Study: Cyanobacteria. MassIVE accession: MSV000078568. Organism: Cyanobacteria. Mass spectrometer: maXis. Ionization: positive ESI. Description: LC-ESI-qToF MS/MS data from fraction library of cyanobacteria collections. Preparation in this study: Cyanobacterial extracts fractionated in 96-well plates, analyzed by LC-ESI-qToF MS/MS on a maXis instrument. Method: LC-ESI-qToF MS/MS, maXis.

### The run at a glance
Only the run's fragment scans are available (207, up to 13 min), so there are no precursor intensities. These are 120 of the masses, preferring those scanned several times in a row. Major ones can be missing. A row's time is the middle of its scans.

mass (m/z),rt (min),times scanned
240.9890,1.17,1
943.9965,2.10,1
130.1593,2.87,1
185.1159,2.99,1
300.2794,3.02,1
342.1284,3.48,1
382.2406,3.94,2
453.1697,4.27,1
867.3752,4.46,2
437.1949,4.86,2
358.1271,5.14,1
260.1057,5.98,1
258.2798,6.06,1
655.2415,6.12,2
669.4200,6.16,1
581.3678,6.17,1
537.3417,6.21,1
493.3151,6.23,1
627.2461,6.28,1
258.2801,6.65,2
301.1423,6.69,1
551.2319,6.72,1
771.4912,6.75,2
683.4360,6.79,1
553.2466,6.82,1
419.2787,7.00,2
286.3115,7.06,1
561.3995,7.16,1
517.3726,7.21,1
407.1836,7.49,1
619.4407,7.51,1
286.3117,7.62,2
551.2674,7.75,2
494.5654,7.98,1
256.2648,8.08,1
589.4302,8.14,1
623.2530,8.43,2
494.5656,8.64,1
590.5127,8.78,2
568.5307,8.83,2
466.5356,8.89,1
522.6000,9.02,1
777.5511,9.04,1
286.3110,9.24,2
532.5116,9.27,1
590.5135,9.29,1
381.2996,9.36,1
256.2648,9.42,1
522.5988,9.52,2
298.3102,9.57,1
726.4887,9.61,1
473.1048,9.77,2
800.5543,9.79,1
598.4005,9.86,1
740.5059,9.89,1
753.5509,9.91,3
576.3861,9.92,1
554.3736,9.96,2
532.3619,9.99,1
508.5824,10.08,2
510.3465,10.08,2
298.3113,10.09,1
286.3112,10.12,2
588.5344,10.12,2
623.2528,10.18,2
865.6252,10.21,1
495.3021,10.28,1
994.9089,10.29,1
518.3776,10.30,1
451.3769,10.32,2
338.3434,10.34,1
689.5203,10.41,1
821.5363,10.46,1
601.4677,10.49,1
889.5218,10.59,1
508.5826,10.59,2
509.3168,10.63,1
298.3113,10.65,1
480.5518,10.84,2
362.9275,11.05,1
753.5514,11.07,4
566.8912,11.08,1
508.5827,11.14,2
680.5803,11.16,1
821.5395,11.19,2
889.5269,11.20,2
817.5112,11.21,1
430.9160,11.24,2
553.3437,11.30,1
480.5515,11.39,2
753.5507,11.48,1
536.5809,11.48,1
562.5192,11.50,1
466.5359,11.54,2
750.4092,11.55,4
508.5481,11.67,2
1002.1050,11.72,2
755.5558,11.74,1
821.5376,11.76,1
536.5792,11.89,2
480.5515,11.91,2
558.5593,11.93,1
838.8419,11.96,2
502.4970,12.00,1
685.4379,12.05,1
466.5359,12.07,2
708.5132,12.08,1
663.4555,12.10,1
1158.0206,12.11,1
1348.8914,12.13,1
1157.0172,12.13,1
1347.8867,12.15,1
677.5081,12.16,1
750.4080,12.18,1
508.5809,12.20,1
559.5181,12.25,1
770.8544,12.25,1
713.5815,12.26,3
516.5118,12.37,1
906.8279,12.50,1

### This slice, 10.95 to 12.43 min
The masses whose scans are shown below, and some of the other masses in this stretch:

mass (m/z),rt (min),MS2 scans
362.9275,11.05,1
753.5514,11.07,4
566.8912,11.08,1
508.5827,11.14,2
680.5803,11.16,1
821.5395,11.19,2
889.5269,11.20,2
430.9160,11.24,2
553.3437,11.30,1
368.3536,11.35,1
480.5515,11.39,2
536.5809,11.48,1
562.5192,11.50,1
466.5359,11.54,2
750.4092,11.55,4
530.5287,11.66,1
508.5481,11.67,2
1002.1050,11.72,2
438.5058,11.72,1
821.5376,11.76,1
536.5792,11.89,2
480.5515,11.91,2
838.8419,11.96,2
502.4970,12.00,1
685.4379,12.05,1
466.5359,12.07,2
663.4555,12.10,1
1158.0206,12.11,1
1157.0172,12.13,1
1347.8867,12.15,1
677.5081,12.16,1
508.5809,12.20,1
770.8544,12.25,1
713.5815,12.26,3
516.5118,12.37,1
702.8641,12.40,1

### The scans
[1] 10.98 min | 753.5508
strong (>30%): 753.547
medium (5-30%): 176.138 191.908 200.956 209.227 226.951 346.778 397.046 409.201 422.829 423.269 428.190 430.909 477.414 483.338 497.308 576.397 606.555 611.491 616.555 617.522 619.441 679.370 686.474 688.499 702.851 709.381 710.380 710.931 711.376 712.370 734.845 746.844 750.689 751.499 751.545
Best ion formula, uncertain: C41H78NaO10+. This ion alone may not settle the call.

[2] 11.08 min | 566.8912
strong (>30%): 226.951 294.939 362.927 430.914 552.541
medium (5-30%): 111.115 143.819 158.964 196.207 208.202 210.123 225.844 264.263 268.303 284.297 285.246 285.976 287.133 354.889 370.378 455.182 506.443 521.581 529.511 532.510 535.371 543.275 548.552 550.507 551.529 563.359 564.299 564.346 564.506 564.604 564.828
Reads as salt cluster ion. A better scan would help confirm this.

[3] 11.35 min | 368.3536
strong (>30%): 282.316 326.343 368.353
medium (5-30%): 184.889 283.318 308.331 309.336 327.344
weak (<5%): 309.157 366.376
C23H46NO2+; most likely C23H45NO2 as [M+H]+. No structure assigned.
Annotated peaks:
282.316 = C19H40N+ (C4H6O2 lost)
308.331 = C21H42N+ (C2H4O2 lost)
326.343 = C21H44NO+ (C2H2O lost)
368.353 = C23H46NO2+ (precursor)

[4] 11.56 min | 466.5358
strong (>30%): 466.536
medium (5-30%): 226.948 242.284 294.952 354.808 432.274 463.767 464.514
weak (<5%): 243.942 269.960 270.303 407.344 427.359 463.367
Best ion formula, uncertain: C32H68N+. A better scan would help confirm this.

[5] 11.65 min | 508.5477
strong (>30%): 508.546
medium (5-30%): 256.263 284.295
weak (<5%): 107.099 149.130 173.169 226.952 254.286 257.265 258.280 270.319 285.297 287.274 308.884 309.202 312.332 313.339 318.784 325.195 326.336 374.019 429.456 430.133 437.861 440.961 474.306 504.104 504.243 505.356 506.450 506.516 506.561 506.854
Best ion formula, uncertain: C34H70NO+. A better scan would help confirm this.

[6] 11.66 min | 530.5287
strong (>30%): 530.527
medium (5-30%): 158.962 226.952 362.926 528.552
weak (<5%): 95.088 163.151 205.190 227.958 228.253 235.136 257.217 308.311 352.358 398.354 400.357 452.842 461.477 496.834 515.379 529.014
Best ion formula, uncertain: C34H69NNaO+. This ion alone may not settle the call.

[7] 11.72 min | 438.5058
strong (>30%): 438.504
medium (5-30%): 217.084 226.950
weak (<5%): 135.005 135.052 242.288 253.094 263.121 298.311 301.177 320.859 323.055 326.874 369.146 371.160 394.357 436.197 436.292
Best ion formula, uncertain: C30H64N+. A better scan would help confirm this.

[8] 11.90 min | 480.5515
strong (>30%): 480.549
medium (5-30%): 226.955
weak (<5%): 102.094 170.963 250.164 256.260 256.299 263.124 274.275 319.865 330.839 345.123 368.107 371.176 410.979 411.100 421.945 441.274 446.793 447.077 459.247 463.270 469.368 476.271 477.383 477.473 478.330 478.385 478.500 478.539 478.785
Best ion formula, uncertain: C33H70N+. A better scan would help confirm this.

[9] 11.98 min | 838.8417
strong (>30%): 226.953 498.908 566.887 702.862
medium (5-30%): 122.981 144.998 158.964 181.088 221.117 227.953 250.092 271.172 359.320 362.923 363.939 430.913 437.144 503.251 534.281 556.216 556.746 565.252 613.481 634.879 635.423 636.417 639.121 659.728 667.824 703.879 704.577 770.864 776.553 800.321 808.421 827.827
Reads as salt cluster ion. A better scan would help confirm this.

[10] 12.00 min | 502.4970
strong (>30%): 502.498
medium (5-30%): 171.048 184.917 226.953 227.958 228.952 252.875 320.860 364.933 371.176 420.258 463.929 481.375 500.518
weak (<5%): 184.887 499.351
Best ion formula, uncertain: C32H65NNaO+. This ion alone may not settle the call.

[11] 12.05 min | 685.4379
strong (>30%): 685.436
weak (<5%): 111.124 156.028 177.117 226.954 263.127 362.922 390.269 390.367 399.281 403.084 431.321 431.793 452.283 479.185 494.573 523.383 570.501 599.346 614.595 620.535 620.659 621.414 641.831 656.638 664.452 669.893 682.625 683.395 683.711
Composition C42H63NaO4P+; not identified further. This ion alone may not settle the call.

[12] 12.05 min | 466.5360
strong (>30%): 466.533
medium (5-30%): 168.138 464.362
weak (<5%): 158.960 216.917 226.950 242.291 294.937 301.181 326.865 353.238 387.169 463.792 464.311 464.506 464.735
Best ion formula, uncertain: C32H68N+. A better scan would help confirm this.

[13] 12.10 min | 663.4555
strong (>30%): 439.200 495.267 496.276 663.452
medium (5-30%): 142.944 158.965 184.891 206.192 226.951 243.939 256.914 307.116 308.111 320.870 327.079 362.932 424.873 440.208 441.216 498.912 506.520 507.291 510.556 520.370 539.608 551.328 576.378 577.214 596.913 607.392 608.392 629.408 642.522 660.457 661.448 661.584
Composition C42H64O4P+; not identified further.

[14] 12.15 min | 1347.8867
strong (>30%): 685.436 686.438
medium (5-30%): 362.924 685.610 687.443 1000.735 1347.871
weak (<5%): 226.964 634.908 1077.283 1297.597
Best ion formula, uncertain: C84H126NaO8P2+. This ion alone may not settle the call. Much of the strong signal is not assigned to this ion.

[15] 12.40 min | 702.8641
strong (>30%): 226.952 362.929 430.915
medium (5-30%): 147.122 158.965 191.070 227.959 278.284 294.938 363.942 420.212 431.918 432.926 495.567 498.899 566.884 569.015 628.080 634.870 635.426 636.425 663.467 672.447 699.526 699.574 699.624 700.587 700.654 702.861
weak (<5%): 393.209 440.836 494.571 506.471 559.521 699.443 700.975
Reads as salt cluster ion.

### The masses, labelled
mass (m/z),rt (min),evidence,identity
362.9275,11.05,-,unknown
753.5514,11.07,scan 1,tentatively C41H78NaO10+
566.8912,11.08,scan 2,probably a salt cluster ion
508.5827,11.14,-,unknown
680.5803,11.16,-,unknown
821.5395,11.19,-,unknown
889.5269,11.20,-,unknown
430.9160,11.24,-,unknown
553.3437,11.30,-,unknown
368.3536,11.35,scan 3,probably C23H45NO2 [M+H]+
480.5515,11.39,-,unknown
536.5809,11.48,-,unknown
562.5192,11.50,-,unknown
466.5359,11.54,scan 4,tentatively C32H68N+
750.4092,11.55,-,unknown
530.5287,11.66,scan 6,tentatively C34H69NNaO+
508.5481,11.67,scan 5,tentatively C34H70NO+
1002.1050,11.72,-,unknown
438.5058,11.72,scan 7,tentatively C30H64N+
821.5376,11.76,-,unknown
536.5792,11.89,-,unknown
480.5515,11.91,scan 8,tentatively C33H70N+
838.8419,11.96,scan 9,probably a salt cluster ion
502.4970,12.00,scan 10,tentatively C32H65NNaO+
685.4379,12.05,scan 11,probably C42H63NaO4P+
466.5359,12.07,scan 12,tentatively C32H68N+
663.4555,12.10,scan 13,probably C42H64O4P+
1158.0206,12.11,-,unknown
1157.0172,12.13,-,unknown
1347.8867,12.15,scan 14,tentatively C84H126NaO8P2+ (the spectrum may be mixed)
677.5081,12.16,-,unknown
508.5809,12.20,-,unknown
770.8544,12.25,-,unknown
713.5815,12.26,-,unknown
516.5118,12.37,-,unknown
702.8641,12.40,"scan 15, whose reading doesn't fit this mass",unknown